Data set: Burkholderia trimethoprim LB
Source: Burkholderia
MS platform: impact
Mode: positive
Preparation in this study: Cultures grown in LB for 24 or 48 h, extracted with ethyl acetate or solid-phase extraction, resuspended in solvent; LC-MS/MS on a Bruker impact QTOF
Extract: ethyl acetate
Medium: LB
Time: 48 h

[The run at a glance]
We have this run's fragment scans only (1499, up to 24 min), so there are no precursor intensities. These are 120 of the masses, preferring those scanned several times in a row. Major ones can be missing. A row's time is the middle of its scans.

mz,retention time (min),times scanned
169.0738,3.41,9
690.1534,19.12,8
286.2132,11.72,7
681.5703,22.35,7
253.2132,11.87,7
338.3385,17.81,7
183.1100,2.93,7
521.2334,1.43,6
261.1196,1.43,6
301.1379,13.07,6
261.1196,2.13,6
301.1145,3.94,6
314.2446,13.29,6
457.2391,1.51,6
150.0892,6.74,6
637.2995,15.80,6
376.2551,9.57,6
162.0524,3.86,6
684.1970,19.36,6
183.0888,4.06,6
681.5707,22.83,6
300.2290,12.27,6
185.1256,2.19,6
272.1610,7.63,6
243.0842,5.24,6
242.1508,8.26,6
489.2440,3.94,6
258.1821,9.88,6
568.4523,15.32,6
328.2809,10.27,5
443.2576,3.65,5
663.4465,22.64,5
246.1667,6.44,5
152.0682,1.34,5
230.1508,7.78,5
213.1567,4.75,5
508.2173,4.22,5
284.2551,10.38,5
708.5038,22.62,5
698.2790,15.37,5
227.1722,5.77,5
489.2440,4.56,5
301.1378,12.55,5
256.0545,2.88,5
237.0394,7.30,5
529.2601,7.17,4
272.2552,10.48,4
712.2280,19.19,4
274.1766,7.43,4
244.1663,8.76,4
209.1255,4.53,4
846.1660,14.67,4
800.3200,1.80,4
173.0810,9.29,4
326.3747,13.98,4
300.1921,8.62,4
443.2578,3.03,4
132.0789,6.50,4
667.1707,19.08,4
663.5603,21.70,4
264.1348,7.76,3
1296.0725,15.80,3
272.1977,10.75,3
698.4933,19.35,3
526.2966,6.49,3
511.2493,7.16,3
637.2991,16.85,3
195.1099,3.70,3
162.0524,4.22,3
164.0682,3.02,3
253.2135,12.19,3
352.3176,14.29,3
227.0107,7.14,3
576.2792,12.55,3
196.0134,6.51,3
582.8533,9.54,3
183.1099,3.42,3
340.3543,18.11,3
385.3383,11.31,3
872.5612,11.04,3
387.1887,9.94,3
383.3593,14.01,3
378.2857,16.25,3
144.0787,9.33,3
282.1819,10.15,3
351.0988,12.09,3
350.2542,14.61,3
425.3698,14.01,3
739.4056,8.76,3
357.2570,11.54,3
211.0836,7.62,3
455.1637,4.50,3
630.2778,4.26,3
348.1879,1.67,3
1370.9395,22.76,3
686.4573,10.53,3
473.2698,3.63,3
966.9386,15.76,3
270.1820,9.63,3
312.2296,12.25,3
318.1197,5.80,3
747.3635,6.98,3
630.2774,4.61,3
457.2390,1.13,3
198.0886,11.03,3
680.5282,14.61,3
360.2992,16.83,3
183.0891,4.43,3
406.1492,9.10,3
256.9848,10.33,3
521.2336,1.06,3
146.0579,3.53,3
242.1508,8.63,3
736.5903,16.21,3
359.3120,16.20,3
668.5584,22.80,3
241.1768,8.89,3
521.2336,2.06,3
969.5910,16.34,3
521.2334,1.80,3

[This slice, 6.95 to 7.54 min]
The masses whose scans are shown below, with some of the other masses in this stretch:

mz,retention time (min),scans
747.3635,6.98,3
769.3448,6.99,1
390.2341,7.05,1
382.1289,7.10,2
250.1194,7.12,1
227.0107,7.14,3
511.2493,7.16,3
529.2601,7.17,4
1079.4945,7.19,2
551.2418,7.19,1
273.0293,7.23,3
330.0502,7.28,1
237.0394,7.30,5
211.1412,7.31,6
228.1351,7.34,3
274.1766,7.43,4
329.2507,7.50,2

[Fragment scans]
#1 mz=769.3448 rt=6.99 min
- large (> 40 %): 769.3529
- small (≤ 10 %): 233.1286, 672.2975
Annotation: Ion C39H50N6NaO9+, likely [M+Na]+ of C39H50N6O9; structure open. Another ion of the same compound would help confirm this. (p = 0.87)

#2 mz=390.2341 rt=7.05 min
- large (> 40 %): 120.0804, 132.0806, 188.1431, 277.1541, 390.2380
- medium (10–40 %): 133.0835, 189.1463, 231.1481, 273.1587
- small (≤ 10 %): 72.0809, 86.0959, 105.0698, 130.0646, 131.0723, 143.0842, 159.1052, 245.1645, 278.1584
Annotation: Tentative composition C21H32N3O4+. (p = 0.78).
Assigned peaks:
  72.0809 C4H10N+
  105.0698 C8H9+
  120.0804 C8H10N+
  130.0646 C9H8N+
  132.0806 C9H10N+
  143.0842 C11H11+
  188.1431 C13H18N+
  231.1481 C14H19N2O+
  245.1645 C15H21N2O+
  273.1587 C16H21N2O2+
  277.1541 C15H21N2O3+
  390.2380 C21H32N3O4+ precursor

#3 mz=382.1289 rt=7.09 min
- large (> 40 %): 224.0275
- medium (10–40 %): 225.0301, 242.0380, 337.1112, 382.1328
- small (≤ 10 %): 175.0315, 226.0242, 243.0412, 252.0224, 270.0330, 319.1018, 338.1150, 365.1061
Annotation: Tentative formulas, best first: C21H21ClN3O2+ 0.42. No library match.

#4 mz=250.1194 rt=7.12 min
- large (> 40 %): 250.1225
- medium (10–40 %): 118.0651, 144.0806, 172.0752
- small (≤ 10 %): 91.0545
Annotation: Ion C17H16NO+, likely [M+H]+ of C17H15NO; structure open. (p = 0.89).
Assigned peaks:
  91.0545 C7H7+
  118.0651 C8H8N+
  144.0806 C10H10N+
  172.0752 C11H10NO+ loss of C6H6
  250.1225 C17H16NO+ precursor

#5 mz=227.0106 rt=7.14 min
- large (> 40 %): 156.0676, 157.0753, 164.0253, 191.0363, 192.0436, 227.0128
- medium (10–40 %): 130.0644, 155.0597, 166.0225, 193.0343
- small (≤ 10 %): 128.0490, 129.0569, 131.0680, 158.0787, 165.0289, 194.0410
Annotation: Ion C10H9Cl2N2+, likely [M+H]+ of C10H8Cl2N2; structure open. (p = 0.87).
Assigned peaks:
  128.0490 C9H6N+ loss of CH3Cl2N
  130.0644 C9H8N+ loss of CHCl2N
  157.0753 C10H9N2+ loss of Cl2
  164.0253 C9H7ClN+ loss of CH2ClN
  191.0363 C10H8ClN2+ loss of HCl
  227.0128 C10H9Cl2N2+ precursor
Structure candidates for C10H8Cl2N2 [M+H]+, most likely first:
  aminopyrrolnitrin, Nc1c(Cl)cccc1-c1c[nH]cc1Cl 0.34
  other 0.66

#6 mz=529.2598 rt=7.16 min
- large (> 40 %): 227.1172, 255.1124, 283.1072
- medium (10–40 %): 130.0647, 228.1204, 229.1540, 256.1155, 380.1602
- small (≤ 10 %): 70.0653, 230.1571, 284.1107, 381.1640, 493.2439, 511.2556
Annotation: Tentative composition C27H37N4O7+. Another ion of the same compound would help confirm this. (p = 0.83).
Assigned peaks:
  70.0653 C4H8N+
  130.0647 C9H8N+
  227.1172 C14H15N2O+
  229.1540 C11H21N2O3+
  255.1124 C15H15N2O2+
  283.1072 C16H15N2O3+
  380.1602 C21H22N3O4+
  511.2556 C27H35N4O6+ loss of H2O

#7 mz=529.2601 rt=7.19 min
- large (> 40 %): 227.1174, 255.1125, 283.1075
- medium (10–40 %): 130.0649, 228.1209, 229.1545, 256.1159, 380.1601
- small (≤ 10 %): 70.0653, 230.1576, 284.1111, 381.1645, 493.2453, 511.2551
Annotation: Ion C27H37N4O7+, likely [M+H]+ of C27H36N4O7; structure open. Another ion of the same compound would help confirm this. (p = 0.71).
Assigned peaks:
  70.0653 C4H8N+
  130.0649 C9H8N+
  227.1174 C14H15N2O+
  229.1545 C11H21N2O3+
  255.1125 C15H15N2O2+
  283.1075 C16H15N2O3+
  380.1601 C21H22N3O4+
  511.2551 C27H35N4O6+ loss of H2O

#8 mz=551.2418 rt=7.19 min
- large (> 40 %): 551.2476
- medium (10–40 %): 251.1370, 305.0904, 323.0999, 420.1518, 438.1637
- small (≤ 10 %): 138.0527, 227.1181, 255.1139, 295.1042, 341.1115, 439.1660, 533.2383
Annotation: Appears at about the same time as scan 7, and the two masses fit one molecule, C27H36N4O7, as [M+H]+ there and [M+Na]+ here. That would make the ion C27H36N4NaO7+.
Assigned peaks:
  138.0527 C5H9NNaO2+
  227.1181 C14H15N2O+
  420.1518 C21H23N3NaO5+
  533.2383 C27H34N4NaO6+ loss of H2O
  551.2476 C27H36N4NaO7+ precursor

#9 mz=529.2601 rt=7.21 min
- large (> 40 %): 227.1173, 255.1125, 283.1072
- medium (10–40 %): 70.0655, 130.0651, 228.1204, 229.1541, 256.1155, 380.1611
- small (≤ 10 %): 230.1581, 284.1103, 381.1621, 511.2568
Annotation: Tentative composition C27H37N4O7+. Another ion of the same compound would help confirm this. (p = 0.72).
Assigned peaks:
  70.0655 C4H8N+
  130.0651 C9H8N+
  227.1173 C14H15N2O+
  229.1541 C11H21N2O3+
  255.1125 C15H15N2O2+
  283.1072 C16H15N2O3+
  511.2568 C27H35N4O6+ loss of H2O

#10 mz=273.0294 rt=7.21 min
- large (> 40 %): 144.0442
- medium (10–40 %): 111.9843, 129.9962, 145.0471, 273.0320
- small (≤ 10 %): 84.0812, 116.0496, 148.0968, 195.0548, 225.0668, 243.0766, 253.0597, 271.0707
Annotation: Likely Indolokine A5, O=C(O)c1csc(C(=O)c2c[nH]c3ccccc23)n1 (C13H8N2O3S, [M+H]+). (p = 0.72).
Assigned peaks:
  111.9843 C4H2NOS+
  116.0496 C8H6N+ (*c1c[nH]c2ccccc12)
  129.9962 C4H4NO2S+ (*c1nc(C(=O)O)cs1)
  144.0442 C9H6NO+ (*C(=O)c1c[nH]c2ccccc12)
  195.0548 C12H7N2O+ loss of CH2O2S
  225.0668 C13H9N2O2+ loss of OS
  273.0320 C13H9N2O3S+ precursor
Structure candidates for C13H8N2O3S [M+H]+, most likely first:
  Indolokine A5, O=C(O)c1csc(C(=O)c2c[nH]c3ccccc23)n1 0.72
  1H-indole-3-carbonyl 1,3-thiazole-4-carboxylate, O=C(OC(=O)c1c[nH]c2ccccc12)c1cscn1 0.03
  other 0.25

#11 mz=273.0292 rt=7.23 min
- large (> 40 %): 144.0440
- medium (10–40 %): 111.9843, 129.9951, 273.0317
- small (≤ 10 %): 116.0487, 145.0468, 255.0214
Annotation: Ion C13H9N2O3S+, likely [M+H]+ of C13H8N2O3S; structure open. (p = 0.73).
Assigned peaks:
  111.9843 C4H2NOS+
  129.9951 C4H4NO2S+
  144.0440 C9H6NO+
  255.0214 C13H7N2O2S+ loss of H2O
  273.0317 C13H9N2O3S+ precursor
Structure candidates for C13H8N2O3S [M+H]+, most likely first:
  Indolokine A5, O=C(O)c1csc(C(=O)c2c[nH]c3ccccc23)n1 0.14
  1H-indole-3-carbonyl 1,3-thiazole-4-carboxylate, O=C(OC(=O)c1c[nH]c2ccccc12)c1cscn1 0.07
  other 0.79

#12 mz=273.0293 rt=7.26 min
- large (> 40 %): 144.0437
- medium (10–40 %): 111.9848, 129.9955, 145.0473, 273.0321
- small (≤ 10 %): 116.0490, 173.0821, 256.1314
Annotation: Likely Indolokine A5, O=C(O)c1csc(C(=O)c2c[nH]c3ccccc23)n1 (C13H8N2O3S, [M+H]+). (p = 0.74).
Assigned peaks:
  111.9848 C4H2NOS+
  116.0490 C8H6N+ (*c1c[nH]c2ccccc12)
  129.9955 C4H4NO2S+ (*c1nc(C(=O)O)cs1)
  144.0437 C9H6NO+ (*C(=O)c1c[nH]c2ccccc12)
  273.0321 C13H9N2O3S+ precursor
Structure candidates for C13H8N2O3S [M+H]+, most likely first:
  Indolokine A5, O=C(O)c1csc(C(=O)c2c[nH]c3ccccc23)n1 0.74
  1H-indole-3-carbonyl 1,3-thiazole-4-carboxylate, O=C(OC(=O)c1c[nH]c2ccccc12)c1cscn1 0.03
  other 0.23

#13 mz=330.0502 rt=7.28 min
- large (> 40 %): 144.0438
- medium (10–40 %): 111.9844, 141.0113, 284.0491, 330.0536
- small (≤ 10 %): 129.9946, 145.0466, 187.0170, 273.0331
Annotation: Ion C15H12N3O4S+, likely [M+H]+ of C15H11N3O4S; structure open. (p = 0.73).
Assigned peaks:
  111.9844 C4H2NOS+
  129.9946 C4H4NO2S+
  141.0113 C5H5N2OS+
  144.0438 C9H6NO+
  273.0331 C13H9N2O3S+ loss of C2H3NO
  284.0491 C14H10N3O2S+ loss of CH2O2
  330.0536 C15H12N3O4S+ precursor
Structure candidates for C15H11N3O4S [M+H]+, most likely first:
  Indolokine A3, O=C(O)CNC(=O)c1csc(C(=O)c2c[nH]c3ccccc23)n1 0.30
  other 0.70

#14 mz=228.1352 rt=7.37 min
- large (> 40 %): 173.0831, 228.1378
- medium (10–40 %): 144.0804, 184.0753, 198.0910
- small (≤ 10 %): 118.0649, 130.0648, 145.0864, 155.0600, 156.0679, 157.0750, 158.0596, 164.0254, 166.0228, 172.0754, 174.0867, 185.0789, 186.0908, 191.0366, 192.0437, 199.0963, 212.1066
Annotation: Fragments with one fitting formula: 118.0649 C8H8N+. No formula scored well. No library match.

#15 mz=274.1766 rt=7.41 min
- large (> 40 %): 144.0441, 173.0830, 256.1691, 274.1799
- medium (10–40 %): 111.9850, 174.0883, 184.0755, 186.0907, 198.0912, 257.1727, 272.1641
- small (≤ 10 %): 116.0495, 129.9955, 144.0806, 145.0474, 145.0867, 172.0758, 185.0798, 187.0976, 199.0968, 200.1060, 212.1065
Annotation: Ion C17H24NO2+, likely [M+H]+ of C17H23NO2; structure open. (p = 0.78).
Assigned peaks:
  116.0495 C8H6N+
  144.0441 C9H6NO+
  144.0806 C10H10N+
  172.0758 C11H10NO+
  186.0907 C12H12NO+ loss of C5H12O
  200.1060 C13H14NO+ loss of C4H10O
  212.1065 C14H14NO+
  256.1691 C17H22NO+ loss of H2O
  274.1799 C17H24NO2+ precursor

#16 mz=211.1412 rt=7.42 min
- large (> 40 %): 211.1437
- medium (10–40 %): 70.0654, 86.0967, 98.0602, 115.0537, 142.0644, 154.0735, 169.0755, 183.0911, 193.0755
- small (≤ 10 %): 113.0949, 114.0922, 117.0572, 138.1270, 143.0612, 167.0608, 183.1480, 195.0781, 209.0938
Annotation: Fragments with one fitting formula: 114.0922 C6H12NO+, 86.0967 C5H12N+, 70.0654 C4H8N+. Commonly read as 86.0967 (leucine or isoleucine immonium), 70.0654 (proline immonium), though other structures fit. No formula scored well. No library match.

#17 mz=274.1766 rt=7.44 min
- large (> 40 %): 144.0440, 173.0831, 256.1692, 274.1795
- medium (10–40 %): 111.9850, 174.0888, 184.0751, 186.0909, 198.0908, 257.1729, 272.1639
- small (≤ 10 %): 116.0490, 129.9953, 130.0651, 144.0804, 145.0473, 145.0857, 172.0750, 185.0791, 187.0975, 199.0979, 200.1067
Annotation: Ion C17H24NO2+, likely [M+H]+ of C17H23NO2; structure open. (p = 0.78).
Assigned peaks:
  116.0490 C8H6N+
  144.0440 C9H6NO+
  144.0804 C10H10N+
  172.0750 C11H10NO+
  186.0909 C12H12NO+ loss of C5H12O
  256.1692 C17H22NO+ loss of H2O
  274.1795 C17H24NO2+ precursor

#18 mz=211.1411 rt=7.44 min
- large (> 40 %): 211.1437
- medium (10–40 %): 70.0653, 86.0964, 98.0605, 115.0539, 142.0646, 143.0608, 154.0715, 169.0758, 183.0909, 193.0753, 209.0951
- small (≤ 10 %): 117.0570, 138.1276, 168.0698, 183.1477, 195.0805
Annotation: Fragments with one fitting formula: 86.0964 C5H12N+, 70.0653 C4H8N+. Commonly read as 86.0964 (leucine or isoleucine immonium), 70.0653 (proline immonium), though other structures fit. No formula scored well. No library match.

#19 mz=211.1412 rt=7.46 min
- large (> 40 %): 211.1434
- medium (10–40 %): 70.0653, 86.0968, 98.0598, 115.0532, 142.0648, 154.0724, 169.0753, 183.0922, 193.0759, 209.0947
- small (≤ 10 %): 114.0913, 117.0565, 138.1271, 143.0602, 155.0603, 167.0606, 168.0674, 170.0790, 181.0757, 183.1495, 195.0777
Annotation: Fragments with one fitting formula: 86.0968 C5H12N+, 70.0653 C4H8N+. Commonly read as 86.0968 (leucine or isoleucine immonium), 70.0653 (proline immonium), though other structures fit. No formula scored well. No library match.

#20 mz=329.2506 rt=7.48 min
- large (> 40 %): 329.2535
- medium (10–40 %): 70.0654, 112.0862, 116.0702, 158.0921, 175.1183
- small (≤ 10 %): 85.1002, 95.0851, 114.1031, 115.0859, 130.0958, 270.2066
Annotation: [M+H]+ of C16H32N4O3; a weak lead is C10:0 N-Acyl Arginine, CCCCCCCCCC(=O)NC(CCCNC(=N)N)C(=O)O or something close to it. The candidate was generated in silico. (p = 0.78).
Assigned peaks:
  70.0654 C4H8N+
  85.1002 C6H13+
  95.0851 C7H11+
  112.0862 C5H10N3+
  114.1031 C5H12N3+
  115.0859 C5H11N2O+
  116.0702 C5H10NO2+
  158.0921 C6H12N3O2+
  175.1183 C6H15N4O2+
  270.2066 C15H28NO3+ loss of CH5N3
  329.2535 C16H33N4O3+ precursor

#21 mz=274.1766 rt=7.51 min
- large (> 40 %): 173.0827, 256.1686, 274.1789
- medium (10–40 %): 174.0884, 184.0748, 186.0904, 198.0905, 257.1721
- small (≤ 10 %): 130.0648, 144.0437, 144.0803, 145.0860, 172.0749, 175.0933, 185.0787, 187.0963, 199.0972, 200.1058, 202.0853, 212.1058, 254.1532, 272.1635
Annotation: Ion C17H24NO2+, likely [M+H]+ of C17H23NO2; structure open. (p = 0.78).
Assigned peaks:
  144.0437 C9H6NO+
  144.0803 C10H10N+
  172.0749 C11H10NO+
  186.0904 C12H12NO+ loss of C5H12O
  200.1058 C13H14NO+ loss of C4H10O
  256.1686 C17H22NO+ loss of H2O
  274.1789 C17H24NO2+ precursor

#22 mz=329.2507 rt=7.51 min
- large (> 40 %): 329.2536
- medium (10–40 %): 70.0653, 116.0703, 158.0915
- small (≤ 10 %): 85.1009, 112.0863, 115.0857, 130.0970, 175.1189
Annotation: Ion C16H33N4O3+, likely [M+H]+ of C16H32N4O3; structure open. (p = 0.77).
Assigned peaks:
  70.0653 C4H8N+
  85.1009 C6H13+
  112.0863 C5H10N3+
  115.0857 C5H11N2O+
  116.0703 C5H10NO2+
  130.0970 C5H12N3O+
  158.0915 C6H12N3O2+
  175.1189 C6H15N4O2+
  329.2536 C16H33N4O3+ precursor

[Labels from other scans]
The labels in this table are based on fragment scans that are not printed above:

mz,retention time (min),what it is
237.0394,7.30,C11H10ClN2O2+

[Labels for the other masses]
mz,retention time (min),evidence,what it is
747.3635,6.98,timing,probably [M+H]+ of the molecule that gives 769.3448 (C39H50N6O9)
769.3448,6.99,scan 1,probably C39H50N6O9 [M+Na]+
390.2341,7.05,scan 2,tentatively C21H32N3O4+
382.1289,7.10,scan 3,not assigned
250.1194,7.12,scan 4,probably C17H15NO [M+H]+
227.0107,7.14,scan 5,probably C10H8Cl2N2 [M+H]+
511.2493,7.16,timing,probably [M+H-H2O]+ of the molecule that gives 529.2601 (C27H36N4O7)
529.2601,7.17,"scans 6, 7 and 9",probably C27H36N4O7 [M+H]+
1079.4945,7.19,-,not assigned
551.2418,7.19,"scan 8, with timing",probably [M+Na]+ of the molecule that gives 529.2601 (C27H36N4O7)
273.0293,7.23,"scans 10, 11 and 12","likely Indolokine A5, C13H8N2O3S [M+H]+"
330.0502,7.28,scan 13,probably C15H11N3O4S [M+H]+
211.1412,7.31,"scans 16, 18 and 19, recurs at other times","not assigned (perhaps background, or a peak's tail)"
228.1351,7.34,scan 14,not assigned
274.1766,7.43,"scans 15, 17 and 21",probably C17H23NO2 [M+H]+
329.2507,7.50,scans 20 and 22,"tentatively C10:0 N-Acyl Arginine or an isomer, C16H32N4O3 [M+H]+"

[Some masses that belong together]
- At 6.99 min, 2 masses probably come from one molecule, C39H50N6O9: 769.3448 [M+Na]+ and 747.3635 [M+H]+.
- At 7.17 min, 3 masses probably come from one molecule, C27H36N4O7: 529.2601 [M+H]+, 551.2418 [M+Na]+ and 511.2493 [M+H-H2O]+.